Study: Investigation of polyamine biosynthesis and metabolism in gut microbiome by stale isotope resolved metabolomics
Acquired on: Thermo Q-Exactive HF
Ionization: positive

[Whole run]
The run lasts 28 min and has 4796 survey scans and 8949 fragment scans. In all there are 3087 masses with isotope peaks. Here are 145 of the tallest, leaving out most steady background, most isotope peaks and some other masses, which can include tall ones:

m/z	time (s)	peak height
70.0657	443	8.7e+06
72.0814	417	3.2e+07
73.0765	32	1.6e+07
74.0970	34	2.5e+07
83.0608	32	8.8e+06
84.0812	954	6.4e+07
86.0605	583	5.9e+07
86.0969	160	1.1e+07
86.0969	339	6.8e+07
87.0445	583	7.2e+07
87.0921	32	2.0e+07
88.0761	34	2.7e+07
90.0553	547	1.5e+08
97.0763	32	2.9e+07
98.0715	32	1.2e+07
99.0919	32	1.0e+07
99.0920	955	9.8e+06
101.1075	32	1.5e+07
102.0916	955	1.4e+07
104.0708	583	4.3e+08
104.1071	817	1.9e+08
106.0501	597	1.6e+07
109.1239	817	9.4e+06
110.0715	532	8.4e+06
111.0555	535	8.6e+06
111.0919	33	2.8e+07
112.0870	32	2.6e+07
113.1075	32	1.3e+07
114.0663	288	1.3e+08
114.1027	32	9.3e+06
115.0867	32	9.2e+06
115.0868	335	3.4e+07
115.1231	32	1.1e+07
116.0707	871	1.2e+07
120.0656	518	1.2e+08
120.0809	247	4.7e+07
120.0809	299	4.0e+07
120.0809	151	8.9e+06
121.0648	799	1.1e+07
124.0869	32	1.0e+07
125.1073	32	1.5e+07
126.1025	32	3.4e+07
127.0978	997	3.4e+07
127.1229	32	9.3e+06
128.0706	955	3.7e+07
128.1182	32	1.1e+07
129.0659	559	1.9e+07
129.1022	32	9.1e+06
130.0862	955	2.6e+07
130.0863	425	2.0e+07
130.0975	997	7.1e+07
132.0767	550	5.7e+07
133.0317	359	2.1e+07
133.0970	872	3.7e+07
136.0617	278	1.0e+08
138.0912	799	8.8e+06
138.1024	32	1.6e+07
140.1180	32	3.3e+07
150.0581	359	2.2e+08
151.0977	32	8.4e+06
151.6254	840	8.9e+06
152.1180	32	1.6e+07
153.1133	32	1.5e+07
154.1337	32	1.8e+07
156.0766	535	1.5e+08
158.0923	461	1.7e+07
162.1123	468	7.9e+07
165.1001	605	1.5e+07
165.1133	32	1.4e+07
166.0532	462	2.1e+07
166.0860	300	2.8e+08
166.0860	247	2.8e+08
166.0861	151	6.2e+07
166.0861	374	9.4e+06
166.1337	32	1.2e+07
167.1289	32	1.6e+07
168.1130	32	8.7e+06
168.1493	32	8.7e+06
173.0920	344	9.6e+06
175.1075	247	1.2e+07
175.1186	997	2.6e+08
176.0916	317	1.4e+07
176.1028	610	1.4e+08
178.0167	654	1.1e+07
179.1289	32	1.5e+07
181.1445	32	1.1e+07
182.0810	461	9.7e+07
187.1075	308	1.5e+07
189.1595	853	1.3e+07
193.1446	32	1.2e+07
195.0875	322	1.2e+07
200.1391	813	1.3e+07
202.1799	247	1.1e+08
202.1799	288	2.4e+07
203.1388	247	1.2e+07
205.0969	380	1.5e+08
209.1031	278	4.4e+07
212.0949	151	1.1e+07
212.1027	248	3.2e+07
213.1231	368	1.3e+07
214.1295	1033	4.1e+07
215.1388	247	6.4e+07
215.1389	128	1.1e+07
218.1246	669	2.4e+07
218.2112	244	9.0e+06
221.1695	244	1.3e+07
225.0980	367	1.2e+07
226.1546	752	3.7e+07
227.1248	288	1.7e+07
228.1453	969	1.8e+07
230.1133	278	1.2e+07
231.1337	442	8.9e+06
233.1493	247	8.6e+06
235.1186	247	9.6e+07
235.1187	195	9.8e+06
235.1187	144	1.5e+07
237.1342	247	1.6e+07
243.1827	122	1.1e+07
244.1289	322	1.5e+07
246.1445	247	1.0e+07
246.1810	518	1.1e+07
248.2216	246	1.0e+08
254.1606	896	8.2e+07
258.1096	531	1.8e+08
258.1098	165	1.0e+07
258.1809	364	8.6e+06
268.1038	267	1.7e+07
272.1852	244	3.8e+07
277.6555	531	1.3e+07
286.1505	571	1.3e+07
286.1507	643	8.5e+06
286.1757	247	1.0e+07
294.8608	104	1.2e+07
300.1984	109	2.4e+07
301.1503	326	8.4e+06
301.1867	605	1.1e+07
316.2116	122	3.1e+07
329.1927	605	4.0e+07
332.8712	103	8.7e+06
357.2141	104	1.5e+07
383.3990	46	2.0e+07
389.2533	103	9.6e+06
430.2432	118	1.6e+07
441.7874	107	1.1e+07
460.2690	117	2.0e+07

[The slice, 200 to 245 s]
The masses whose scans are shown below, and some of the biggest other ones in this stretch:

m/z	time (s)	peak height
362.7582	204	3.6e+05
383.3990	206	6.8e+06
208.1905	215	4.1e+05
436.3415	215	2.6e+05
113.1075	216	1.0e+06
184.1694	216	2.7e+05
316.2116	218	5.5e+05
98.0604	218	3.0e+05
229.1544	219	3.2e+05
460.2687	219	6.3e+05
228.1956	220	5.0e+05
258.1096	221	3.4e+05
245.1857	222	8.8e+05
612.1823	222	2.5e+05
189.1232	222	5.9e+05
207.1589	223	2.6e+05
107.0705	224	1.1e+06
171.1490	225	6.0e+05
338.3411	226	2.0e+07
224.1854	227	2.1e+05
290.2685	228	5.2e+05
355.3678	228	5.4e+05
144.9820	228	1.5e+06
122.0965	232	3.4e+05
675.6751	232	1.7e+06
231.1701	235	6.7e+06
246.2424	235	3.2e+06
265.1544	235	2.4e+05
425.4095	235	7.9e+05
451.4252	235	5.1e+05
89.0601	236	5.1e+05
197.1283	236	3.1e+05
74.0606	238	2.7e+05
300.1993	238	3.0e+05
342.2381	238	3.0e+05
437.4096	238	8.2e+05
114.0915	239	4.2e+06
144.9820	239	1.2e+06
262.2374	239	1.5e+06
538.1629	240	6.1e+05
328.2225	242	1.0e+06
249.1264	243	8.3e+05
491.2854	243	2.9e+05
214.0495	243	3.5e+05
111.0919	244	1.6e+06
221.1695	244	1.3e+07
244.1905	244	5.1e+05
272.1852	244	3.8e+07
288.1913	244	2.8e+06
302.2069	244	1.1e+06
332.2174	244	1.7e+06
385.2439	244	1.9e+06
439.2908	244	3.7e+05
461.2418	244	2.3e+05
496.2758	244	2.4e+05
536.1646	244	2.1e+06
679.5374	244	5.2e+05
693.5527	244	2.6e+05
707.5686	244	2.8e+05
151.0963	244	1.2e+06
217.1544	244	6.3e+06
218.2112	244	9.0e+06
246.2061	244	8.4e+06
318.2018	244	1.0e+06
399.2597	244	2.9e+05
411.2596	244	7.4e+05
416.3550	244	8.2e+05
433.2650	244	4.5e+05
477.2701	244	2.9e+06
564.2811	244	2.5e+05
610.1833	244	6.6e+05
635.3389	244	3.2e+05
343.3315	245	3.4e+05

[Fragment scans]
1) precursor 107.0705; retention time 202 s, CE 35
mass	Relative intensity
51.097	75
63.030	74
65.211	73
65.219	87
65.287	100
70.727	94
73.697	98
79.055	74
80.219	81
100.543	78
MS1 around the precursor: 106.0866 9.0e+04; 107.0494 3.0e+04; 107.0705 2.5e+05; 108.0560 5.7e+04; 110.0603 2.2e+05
Tentative composition C4H11O3+. Possibly formed in the source. Much of the strong signal is not assigned to this ion.

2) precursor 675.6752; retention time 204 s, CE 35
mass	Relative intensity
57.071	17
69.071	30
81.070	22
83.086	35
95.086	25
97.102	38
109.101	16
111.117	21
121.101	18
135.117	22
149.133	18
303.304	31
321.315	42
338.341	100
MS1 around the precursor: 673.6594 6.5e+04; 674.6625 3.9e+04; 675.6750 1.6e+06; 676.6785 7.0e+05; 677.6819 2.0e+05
Composition C44H87N2O2+; not identified further. Likely class: Fatty Acyls.
Peak assignments: m/z 57.071 C4H9+; m/z 69.071 C5H9+; m/z 81.070 C6H9+; m/z 83.086 C6H11+; m/z 95.086 C7H11+; m/z 97.102 C7H13+; m/z 109.101 C8H13+; m/z 111.117 C8H15+; m/z 121.101 C9H13+; m/z 135.117 C10H15+; m/z 149.133 C11H17+; m/z 303.304 C22H39+; m/z 321.315 C22H41O+; m/z 338.341 C22H44NO+

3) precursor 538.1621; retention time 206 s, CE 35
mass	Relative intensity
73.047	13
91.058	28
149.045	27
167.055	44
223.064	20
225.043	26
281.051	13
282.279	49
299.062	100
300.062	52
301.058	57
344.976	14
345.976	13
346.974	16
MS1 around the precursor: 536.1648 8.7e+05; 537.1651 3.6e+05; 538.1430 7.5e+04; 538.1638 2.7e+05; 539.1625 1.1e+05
By mass alone: 149.045 C5H9O5+.

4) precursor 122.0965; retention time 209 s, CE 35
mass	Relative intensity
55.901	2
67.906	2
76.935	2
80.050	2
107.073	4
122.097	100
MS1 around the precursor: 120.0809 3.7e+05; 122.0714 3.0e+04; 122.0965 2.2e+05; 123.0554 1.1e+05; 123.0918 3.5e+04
Ion C8H12N+, likely [M+H]+ of C8H11N; structure open.
Peak assignments: m/z 80.050 C5H6N+ (C3H6 lost); m/z 107.073 C7H9N+•; m/z 122.097 C8H12N+ precursor
Ranked candidates for C8H11N [M+H]+: N,N-Dimethylaniline, CN(C)c1ccccc1 0.37; 2,4,6-Trimethylpyridine, Cc1cc(C)nc(C)c1 0.19; 2-Ethyl-5-methylpyridine, CCc1ccc(C)cn1 0.06; something else 0.38

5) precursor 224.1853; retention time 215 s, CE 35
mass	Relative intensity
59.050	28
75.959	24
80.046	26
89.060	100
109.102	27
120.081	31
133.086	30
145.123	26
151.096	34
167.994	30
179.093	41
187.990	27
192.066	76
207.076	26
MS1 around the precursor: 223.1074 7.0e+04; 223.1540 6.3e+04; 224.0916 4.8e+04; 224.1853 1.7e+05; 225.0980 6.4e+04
Tentative composition C10H26NO4+. This scan alone may not settle the call.

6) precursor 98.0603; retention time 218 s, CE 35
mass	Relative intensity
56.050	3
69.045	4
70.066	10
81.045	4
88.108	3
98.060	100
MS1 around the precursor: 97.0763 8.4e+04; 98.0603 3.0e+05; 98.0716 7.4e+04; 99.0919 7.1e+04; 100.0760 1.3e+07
Composition C5H8NO+; not identified further. Possibly formed in the source.
Peak assignments: m/z 56.050 C3H6N+ (C2H2O lost); m/z 70.066 C4H8N+ (CO lost); m/z 98.060 C5H8NO+ precursor

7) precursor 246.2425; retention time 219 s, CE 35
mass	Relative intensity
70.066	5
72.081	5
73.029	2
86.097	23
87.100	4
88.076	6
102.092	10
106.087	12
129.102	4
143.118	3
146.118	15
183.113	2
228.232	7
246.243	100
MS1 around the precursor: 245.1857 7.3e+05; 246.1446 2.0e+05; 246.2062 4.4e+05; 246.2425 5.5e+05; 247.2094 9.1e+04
Composition C14H32NO2+; not identified further.
Peak assignments: m/z 73.029 C3H5O2+; m/z 228.232 C14H30NO+ (H2O lost); m/z 246.243 C14H32NO2+ precursor

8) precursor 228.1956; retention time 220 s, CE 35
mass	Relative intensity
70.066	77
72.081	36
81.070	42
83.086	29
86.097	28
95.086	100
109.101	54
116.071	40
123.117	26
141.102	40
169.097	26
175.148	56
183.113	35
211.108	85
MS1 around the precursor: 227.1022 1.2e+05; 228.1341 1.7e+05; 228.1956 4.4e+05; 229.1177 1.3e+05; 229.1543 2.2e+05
Composition C13H26NO2+; not identified further.
Peak assignments: m/z 70.066 C4H8N+ (C9H18O2 lost); m/z 72.081 C4H10N+ (C9H16O2 lost); m/z 81.070 C6H9+ (C7H17NO2 lost); m/z 83.086 C6H11+ (C7H15NO2 lost); m/z 86.097 C5H12N+ (C8H14O2 lost); m/z 95.086 C7H11+ (C6H15NO2 lost); m/z 109.101 C8H13+ (C5H13NO2 lost); m/z 116.071 C5H10NO2+ (C8H16 lost); m/z 123.117 C9H15+ (C4H11NO2 lost); m/z 175.148 C13H19+ (2 H2O + NH3 lost)

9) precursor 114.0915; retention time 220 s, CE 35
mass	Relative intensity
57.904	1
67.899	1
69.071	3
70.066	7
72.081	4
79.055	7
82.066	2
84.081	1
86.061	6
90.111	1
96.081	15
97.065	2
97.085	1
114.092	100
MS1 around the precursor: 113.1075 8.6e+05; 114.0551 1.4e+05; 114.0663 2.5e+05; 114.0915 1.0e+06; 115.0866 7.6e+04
Composition C6H12NO+; not identified further.
Peak assignments: m/z 69.071 C5H9+ (CH3NO lost); m/z 70.066 C4H8N+ (C2H4O lost); m/z 72.081 C4H10N+ (C2H2O lost); m/z 79.055 C6H7+ (H2O + NH3 lost); m/z 82.066 C5H8N+ (CH4O lost); m/z 84.081 C5H10N+ (CH2O lost); m/z 86.061 C4H8NO+ (C2H4 lost); m/z 96.081 C6H10N+ (H2O lost); m/z 97.065 C6H9O+ (NH3 lost); m/z 114.092 C6H12NO+ precursor

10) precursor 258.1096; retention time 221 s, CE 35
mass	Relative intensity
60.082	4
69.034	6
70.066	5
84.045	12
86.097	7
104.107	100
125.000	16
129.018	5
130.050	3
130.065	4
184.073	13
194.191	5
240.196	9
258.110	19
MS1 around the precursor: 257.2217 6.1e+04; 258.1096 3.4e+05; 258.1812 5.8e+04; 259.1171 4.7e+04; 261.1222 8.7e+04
Composition C8H21NO6P+; not identified further. Likely class: Glycerophospholipids.
Peak assignments: m/z 69.034 C4H5O+; m/z 70.066 C4H8N+; m/z 84.045 C4H6NO+; m/z 86.097 C5H12N+ (C3H9O6P lost); m/z 104.107 C5H14NO+ (C3H7O5P lost); m/z 125.000 C2H6O4P+ (C6H15NO2 lost); m/z 184.073 C5H15NO4P+ (C3H6O2 lost); m/z 258.110 C8H21NO6P+ precursor

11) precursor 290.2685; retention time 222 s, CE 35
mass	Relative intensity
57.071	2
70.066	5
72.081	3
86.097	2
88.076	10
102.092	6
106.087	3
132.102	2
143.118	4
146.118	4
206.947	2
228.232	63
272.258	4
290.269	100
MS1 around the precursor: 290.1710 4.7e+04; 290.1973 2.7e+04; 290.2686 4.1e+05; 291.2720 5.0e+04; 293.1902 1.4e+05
Ion C16H36NO3+, likely [M+H]+ of C16H35NO3; structure open.
Peak assignments: m/z 70.066 C4H8N+; m/z 72.081 C4H10N+; m/z 88.076 C4H10NO+; m/z 102.092 C5H12NO+ (C11H24O2 lost); m/z 106.087 C4H12NO2+ (C12H24O lost); m/z 146.118 C7H16NO2+ (C9H20O lost); m/z 228.232 C14H30NO+ (C2H6O2 lost); m/z 272.258 C16H34NO2+ (H2O lost); m/z 290.269 C16H36NO3+ precursor
Ranked candidates for C16H35NO3 [M+H]+: N,N-bis(2-hydroxyethyl)dodecan-1-amine oxide, CCCCCCCCCCCC[N+]([O-])(CCO)CCO 0.23; 2-[decyl-[2-(2-hydroxyethoxy)ethyl]amino]ethanol, CCCCCCCCCCN(CCO)CCOCCO 0.21; 1-[bis(2-hydroxyethyl)amino]dodecan-2-ol, CCCCCCCCCCC(O)CN(CCO)CCO 0.05; something else 0.51

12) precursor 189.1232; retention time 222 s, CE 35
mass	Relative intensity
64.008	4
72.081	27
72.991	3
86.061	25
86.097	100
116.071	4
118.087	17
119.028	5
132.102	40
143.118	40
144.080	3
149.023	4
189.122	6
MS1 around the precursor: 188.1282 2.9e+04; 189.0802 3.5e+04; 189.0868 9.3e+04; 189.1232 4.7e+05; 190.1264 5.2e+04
Ion C8H17N2O3+, likely [M+H]+ of C8H16N2O3; structure open. Likely class: Carboxylic acids and derivatives.
Peak assignments: m/z 72.081 C4H10N+ (C4H7NO3 lost); m/z 86.061 C4H8NO+ (C4H9NO2 lost); m/z 86.097 C5H12N+ (C3H5NO3 lost); m/z 116.071 C5H10NO2+ (C3H7NO lost); m/z 118.087 C5H12NO2+ (C3H5NO lost); m/z 132.102 C6H14NO2+ (C2H3NO lost); m/z 143.118 C7H15N2O+ (CH2O2 lost); m/z 189.122 C8H17N2O3+ precursor
Ranked candidates for C8H16N2O3 [M+H]+: Gly-Ile, CCC(C)C(NC(=O)CN)C(=O)O 0.13; Gly-Leu, CC(C)CC(NC(=O)CN)C(=O)O 0.12; something else 0.75

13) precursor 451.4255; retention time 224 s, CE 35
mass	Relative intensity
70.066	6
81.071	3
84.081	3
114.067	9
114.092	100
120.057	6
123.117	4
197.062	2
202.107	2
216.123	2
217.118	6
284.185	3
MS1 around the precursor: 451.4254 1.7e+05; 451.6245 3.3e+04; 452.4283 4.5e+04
Tentative composition C28H55N2O2+. This ion alone may not settle the call.
Peak assignments: m/z 70.066 C4H8N+; m/z 114.092 C6H12NO+; m/z 123.117 C9H15+

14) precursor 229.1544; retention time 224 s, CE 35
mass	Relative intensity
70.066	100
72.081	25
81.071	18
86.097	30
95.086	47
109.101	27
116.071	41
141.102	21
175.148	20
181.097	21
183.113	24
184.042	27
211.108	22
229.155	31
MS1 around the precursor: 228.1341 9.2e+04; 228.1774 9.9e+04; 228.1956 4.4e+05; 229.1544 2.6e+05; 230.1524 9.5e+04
Tentative composition C11H21N2O3+. Likely class: Carboxylic acids and derivatives.
Peak assignments: m/z 70.066 C4H8N+ (C7H13NO3 lost); m/z 72.081 C4H10N+ (C7H11NO3 lost); m/z 81.071 C6H9+ (C5H12N2O3 lost); m/z 86.097 C5H12N+ (C6H9NO3 lost); m/z 95.086 C7H11+ (C4H10N2O3 lost); m/z 109.101 C8H13+ (C3H8N2O3 lost); m/z 116.071 C5H10NO2+ (C6H11NO lost); m/z 141.102 C7H13N2O+ (C4H8O2 lost); m/z 181.097 C9H13N2O2+; m/z 183.113 C9H15N2O2+ (C2H6O lost); m/z 229.155 C11H21N2O3+ precursor

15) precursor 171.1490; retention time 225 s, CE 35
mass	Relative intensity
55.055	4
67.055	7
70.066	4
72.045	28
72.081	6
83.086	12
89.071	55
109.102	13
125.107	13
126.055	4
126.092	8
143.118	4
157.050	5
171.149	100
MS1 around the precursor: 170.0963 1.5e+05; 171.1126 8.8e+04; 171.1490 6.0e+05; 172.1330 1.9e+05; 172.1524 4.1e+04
Ion C9H19N2O+, likely [M+H]+ of C9H18N2O; structure open.
Peak assignments: m/z 55.055 C4H7+ (C5H12N2O lost); m/z 67.055 C5H7+ (C4H12N2O lost); m/z 70.066 C4H8N+ (C5H11NO lost); m/z 72.045 C3H6NO+ (C6H13N lost); m/z 72.081 C4H10N+ (C5H9NO lost); m/z 83.086 C6H11+ (C3H8N2O lost); m/z 89.071 C3H9N2O+ (C6H10 lost); m/z 109.102 C8H13+ (CH6N2O lost); m/z 125.107 C7H13N2+ (C2H6O lost); m/z 126.092 C7H12NO+ (C2H7N lost); m/z 143.118 C7H15N2O+ (C2H4 lost); m/z 171.149 C9H19N2O+ precursor
Ranked candidates for C9H18N2O [M+H]+: 3-Cyclohexyl-1,1-dimethylurea, CN(C)C(=O)NC1CCCCC1 0.34; something else 0.66

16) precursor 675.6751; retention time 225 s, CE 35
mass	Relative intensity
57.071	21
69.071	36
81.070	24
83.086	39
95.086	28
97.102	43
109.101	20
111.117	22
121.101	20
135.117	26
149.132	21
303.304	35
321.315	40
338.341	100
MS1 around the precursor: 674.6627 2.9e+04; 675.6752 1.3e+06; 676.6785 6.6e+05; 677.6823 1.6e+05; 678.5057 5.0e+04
Composition C44H87N2O2+; not identified further. Likely class: Fatty Acyls.
Peak assignments: m/z 57.071 C4H9+; m/z 69.071 C5H9+; m/z 81.070 C6H9+; m/z 83.086 C6H11+; m/z 95.086 C7H11+; m/z 97.102 C7H13+; m/z 109.101 C8H13+; m/z 111.117 C8H15+; m/z 121.101 C9H13+; m/z 135.117 C10H15+; m/z 149.132 C11H17+; m/z 303.304 C22H39+; m/z 321.315 C22H41O+; m/z 338.341 C22H44NO+

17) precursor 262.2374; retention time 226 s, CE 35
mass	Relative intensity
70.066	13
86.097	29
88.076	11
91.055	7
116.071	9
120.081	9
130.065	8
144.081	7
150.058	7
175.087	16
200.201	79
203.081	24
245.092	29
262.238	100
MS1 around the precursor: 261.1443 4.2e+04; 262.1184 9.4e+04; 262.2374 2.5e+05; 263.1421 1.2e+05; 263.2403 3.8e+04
Likely 2-[2-(2-hydroxyethoxy)ethyl-octylamino]ethanol, CCCCCCCCN(CCO)CCOCCO (C14H31NO3, [M+H]+). Likely class: Organonitrogen compounds.
Peak assignments: m/z 70.066 C4H8N+; m/z 86.097 C5H12N+ (C9H20O3 lost); m/z 88.076 C4H10NO+ (C10H22O2 lost); m/z 91.055 C7H7+; m/z 116.071 C5H10NO2+; m/z 200.201 C12H26NO+ (piece *CCN(CCO)CCCCCCCC); m/z 262.238 C14H32NO3+ precursor
Ranked candidates for C14H31NO3 [M+H]+: 2-[2-(2-hydroxyethoxy)ethyl-octylamino]ethanol, CCCCCCCCN(CCO)CCOCCO 0.74; something else 0.26

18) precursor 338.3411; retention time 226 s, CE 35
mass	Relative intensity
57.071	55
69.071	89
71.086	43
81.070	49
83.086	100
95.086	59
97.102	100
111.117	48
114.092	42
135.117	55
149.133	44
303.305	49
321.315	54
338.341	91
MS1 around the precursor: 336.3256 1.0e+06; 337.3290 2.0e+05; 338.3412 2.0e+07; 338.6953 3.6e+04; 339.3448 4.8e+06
Composition C22H44NO+; not identified further. Likely class: Fatty Acyls. Possibly formed in the source.
Peak assignments: m/z 57.071 C4H9+; m/z 69.071 C5H9+; m/z 71.086 C5H11+; m/z 81.070 C6H9+; m/z 83.086 C6H11+; m/z 95.086 C7H11+; m/z 97.102 C7H13+; m/z 111.117 C8H15+; m/z 114.092 C6H12NO+; m/z 135.117 C10H15+; m/z 149.133 C11H17+; m/z 303.305 C22H39+ (H2O + NH3 lost); m/z 321.315 C22H41O+ (NH3 lost); m/z 338.341 C22H44NO+ precursor

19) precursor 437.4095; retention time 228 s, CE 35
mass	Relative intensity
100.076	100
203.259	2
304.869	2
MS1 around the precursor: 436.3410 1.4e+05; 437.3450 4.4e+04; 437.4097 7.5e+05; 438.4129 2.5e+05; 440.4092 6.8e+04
Tentative composition C27H53N2O2+.
Peak assignments: m/z 100.076 C5H10NO+

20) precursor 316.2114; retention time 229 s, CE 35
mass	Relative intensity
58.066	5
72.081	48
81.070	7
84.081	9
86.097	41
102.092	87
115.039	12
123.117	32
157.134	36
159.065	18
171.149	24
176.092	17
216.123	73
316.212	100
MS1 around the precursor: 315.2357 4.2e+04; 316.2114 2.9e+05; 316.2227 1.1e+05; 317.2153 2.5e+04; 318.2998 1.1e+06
[M+H]+ of C16H29NO5; best candidate, uncertain: COC(=O)CCC(=O)OCCN1C(C)(C)CC(O)CC1(C)C. This scan alone may not settle the call.
Peak assignments: m/z 58.066 C3H8N+; m/z 72.081 C4H10N+; m/z 81.070 C6H9+; m/z 84.081 C5H10N+; m/z 86.097 C5H12N+; m/z 102.092 C5H12NO+; m/z 115.039 C5H7O3+; m/z 123.117 C9H15+ (C7H15NO5 lost); m/z 159.065 C7H11O4+ (C9H19NO lost); m/z 176.092 C7H14NO4+ (C9H16O lost); m/z 216.123 C10H18NO4+ (C6H12O lost); m/z 316.212 C16H30NO5+ precursor
Ranked candidates for C16H29NO5 [M+H]+: COC(=O)CCC(=O)OCCN1C(C)(C)CC(O)CC1(C)C 0.60; something else 0.40

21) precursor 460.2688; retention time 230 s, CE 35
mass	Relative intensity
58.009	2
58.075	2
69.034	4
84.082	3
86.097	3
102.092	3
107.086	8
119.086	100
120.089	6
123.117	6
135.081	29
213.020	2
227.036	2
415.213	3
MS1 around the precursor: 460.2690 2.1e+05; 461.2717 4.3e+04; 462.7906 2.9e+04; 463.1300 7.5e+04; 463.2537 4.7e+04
Candidate ion formulas, none certain: C26H38NO6+, score 0.77. If C26H38NO6+: assigned ions: 135.081 C9H11O+, 123.117 C9H15+, 119.086 C9H11+, 107.086 C8H11+, 69.034 C4H5O+. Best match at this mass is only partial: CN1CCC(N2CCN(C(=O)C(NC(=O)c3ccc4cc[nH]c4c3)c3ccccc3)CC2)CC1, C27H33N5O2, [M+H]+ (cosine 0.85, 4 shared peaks).

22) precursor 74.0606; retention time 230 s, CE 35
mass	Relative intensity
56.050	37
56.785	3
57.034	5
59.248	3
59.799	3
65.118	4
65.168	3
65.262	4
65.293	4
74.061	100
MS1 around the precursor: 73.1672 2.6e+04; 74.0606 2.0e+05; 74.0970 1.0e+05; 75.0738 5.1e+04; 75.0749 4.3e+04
Composition C3H8NO+; not identified further.
Peak assignments: m/z 56.050 C3H6N+ (H2O lost); m/z 57.034 C3H5O+ (NH3 lost); m/z 74.061 C3H8NO+ precursor
Ranked candidates for C3H7NO [M+H]+: N-Methylacetamide, CNC(C)=O 0.17; Acetone oxime, CC(C)=NO 0.07; 3-methylaziridin-2-ol, CC1NC1O 0.04; Oxazolidine, C1COCN1 0.03; something else 0.69

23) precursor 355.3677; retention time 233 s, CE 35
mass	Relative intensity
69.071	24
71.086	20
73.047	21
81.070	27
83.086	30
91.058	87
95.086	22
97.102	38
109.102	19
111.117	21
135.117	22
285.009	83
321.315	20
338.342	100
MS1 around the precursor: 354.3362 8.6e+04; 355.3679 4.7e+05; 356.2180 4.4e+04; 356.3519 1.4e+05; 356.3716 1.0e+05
Ion C22H47N2O+, likely [M+NH4]+ of C22H43NO; structure open.

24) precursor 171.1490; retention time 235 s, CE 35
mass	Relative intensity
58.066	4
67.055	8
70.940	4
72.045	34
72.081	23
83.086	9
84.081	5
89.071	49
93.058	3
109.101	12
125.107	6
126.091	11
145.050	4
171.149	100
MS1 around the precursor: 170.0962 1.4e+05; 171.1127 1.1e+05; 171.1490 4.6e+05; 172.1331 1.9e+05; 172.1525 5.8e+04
Ion C9H19N2O+, likely [M+H]+ of C9H18N2O; structure open.
Peak assignments: m/z 58.066 C3H8N+ (C6H11NO lost); m/z 67.055 C5H7+ (C4H12N2O lost); m/z 72.045 C3H6NO+ (C6H13N lost); m/z 72.081 C4H10N+ (C5H9NO lost); m/z 83.086 C6H11+ (C3H8N2O lost); m/z 84.081 C5H10N+ (C4H9NO lost); m/z 89.071 C3H9N2O+ (C6H10 lost); m/z 109.101 C8H13+ (CH6N2O lost); m/z 125.107 C7H13N2+ (C2H6O lost); m/z 126.091 C7H12NO+ (C2H7N lost); m/z 171.149 C9H19N2O+ precursor
Ranked candidates for C9H18N2O [M+H]+: 3-Cyclohexyl-1,1-dimethylurea, CN(C)C(=O)NC1CCCCC1 0.16; something else 0.84

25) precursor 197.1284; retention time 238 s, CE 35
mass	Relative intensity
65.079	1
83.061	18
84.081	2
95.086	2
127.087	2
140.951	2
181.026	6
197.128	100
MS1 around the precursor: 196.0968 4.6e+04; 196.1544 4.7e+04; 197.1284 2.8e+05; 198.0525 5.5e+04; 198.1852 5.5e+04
Ion C10H17N2O2+, likely [M+H]+ of C10H16N2O2; structure open.
Peak assignments: m/z 83.061 C4H7N2+ (C6H10O2 lost); m/z 84.081 C5H10N+ (C5H7NO2 lost); m/z 95.086 C7H11+ (C3H6N2O2 lost); m/z 127.087 C6H11N2O+ (C4H6O lost); m/z 197.128 C10H17N2O2+ precursor

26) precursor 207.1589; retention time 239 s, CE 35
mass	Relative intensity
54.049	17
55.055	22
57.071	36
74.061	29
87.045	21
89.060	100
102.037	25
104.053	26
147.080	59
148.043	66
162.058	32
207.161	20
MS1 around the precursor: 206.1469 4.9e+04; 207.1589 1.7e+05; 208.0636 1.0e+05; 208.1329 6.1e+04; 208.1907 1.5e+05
[M+H]+ of C10H22O4; best candidate, uncertain: Triethylene glycol monobutyl ether, CCCCOCCOCCOCCO.

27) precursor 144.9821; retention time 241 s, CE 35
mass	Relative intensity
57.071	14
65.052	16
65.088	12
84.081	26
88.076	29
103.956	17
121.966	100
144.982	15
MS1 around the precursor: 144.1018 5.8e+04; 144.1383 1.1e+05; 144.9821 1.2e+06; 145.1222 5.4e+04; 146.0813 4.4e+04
No annotation.

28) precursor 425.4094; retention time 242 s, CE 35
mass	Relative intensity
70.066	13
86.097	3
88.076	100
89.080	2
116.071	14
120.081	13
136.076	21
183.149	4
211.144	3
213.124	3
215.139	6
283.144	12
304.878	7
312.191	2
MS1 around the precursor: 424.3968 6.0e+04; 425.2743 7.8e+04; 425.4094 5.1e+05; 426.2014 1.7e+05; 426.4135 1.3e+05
Candidate ion formulas, none certain: C26H53N2O2+, score 0.85. Top candidate: [M+H]+ of C26H52N2O2. If C26H53N2O2+: peaks explained: 183.149 C10H19N2O+, 136.076 C8H10NO+, 120.081 C8H10N+, 116.071 C5H10NO2+, 88.076 C4H10NO+, 70.066 C4H8N+.

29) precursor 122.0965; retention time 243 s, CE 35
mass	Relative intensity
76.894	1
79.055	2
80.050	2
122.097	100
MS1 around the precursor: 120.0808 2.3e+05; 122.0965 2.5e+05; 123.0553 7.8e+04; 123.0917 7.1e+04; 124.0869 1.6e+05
Ion C8H12N+, likely [M+H]+ of C8H11N; structure open.
Peak assignments: m/z 79.055 C6H7+ (C2H5N lost); m/z 80.050 C5H6N+ (C3H6 lost); m/z 122.097 C8H12N+ precursor
Ranked candidates for C8H11N [M+H]+: 2-prop-1-enyl-2,3-dihydropyridine, CC=CC1CC=CC=N1 0.26; 4-prop-2-enyl-1,4-dihydropyridine, C=CCC1C=CNC=C1 0.04; something else 0.70

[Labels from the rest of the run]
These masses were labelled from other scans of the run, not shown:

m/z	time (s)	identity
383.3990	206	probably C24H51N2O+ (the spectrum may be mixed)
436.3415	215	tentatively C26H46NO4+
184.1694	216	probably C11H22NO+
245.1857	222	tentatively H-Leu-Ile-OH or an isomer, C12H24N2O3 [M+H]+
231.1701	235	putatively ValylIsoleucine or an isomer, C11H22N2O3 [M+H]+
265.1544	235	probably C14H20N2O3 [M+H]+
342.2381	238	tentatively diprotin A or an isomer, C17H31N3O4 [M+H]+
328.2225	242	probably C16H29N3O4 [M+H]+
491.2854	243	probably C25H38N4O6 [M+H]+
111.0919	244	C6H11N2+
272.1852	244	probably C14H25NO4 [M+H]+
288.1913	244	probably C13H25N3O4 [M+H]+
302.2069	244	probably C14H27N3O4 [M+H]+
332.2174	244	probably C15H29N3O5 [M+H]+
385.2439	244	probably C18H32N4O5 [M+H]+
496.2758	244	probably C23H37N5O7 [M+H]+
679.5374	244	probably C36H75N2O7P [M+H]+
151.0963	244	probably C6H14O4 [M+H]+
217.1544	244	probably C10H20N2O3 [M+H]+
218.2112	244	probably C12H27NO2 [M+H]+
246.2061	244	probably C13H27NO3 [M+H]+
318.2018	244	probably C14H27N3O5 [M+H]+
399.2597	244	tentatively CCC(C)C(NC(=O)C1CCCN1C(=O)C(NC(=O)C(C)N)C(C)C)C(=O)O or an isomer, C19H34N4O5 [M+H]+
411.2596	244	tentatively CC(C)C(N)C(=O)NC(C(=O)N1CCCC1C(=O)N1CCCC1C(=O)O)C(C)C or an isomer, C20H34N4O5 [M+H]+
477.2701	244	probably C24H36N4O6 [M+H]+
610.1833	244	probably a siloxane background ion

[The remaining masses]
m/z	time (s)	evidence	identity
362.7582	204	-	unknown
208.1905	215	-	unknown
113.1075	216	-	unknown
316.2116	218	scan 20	tentatively COC(=O)CCC(=O)OCCN1C(C)(C)CC(O)CC1(C)C, C16H29NO5 [M+H]+, usually a lab contaminant
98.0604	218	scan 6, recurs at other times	probably C5H8NO+ (perhaps background, or a peak's tail)
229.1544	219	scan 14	tentatively C11H21N2O3+
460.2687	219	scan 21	unknown
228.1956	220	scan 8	C13H26NO2+
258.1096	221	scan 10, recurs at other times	C8H21NO6P+ (perhaps background, or a peak's tail)
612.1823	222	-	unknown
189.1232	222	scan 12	probably C8H16N2O3 [M+H]+
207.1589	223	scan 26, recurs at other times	tentatively Triethylene glycol monobutyl ether, C10H22O4 [M+H]+, usually a lab contaminant (perhaps background, or a peak's tail)
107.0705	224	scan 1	tentatively C4H11O3+ (the spectrum may be mixed)
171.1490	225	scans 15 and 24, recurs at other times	probably C9H18N2O [M+H]+ (perhaps background, or a peak's tail)
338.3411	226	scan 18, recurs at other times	C22H44NO+ (perhaps background, or a peak's tail)
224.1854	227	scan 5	tentatively C10H26NO4+
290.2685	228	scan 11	probably C16H35NO3 [M+H]+
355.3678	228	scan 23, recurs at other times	probably C22H43NO [M+NH4]+ (perhaps background, or a peak's tail)
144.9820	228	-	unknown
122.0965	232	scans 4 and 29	probably C8H11N [M+H]+
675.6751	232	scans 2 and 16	C44H87N2O2+
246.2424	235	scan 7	C14H32NO2+
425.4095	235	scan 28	unknown
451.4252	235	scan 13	tentatively C28H55N2O2+
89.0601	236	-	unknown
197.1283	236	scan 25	probably C10H16N2O2 [M+H]+
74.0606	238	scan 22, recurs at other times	C3H8NO+ (perhaps background, or a peak's tail)
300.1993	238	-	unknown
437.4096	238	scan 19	tentatively C27H53N2O2+
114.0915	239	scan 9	C6H12NO+
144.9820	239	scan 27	unknown
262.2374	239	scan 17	likely 2-[2-(2-hydroxyethoxy)ethyl-octylamino]ethanol, C14H31NO3 [M+H]+, usually a lab contaminant
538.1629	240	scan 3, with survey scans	probably an isotope peak of 536.1646
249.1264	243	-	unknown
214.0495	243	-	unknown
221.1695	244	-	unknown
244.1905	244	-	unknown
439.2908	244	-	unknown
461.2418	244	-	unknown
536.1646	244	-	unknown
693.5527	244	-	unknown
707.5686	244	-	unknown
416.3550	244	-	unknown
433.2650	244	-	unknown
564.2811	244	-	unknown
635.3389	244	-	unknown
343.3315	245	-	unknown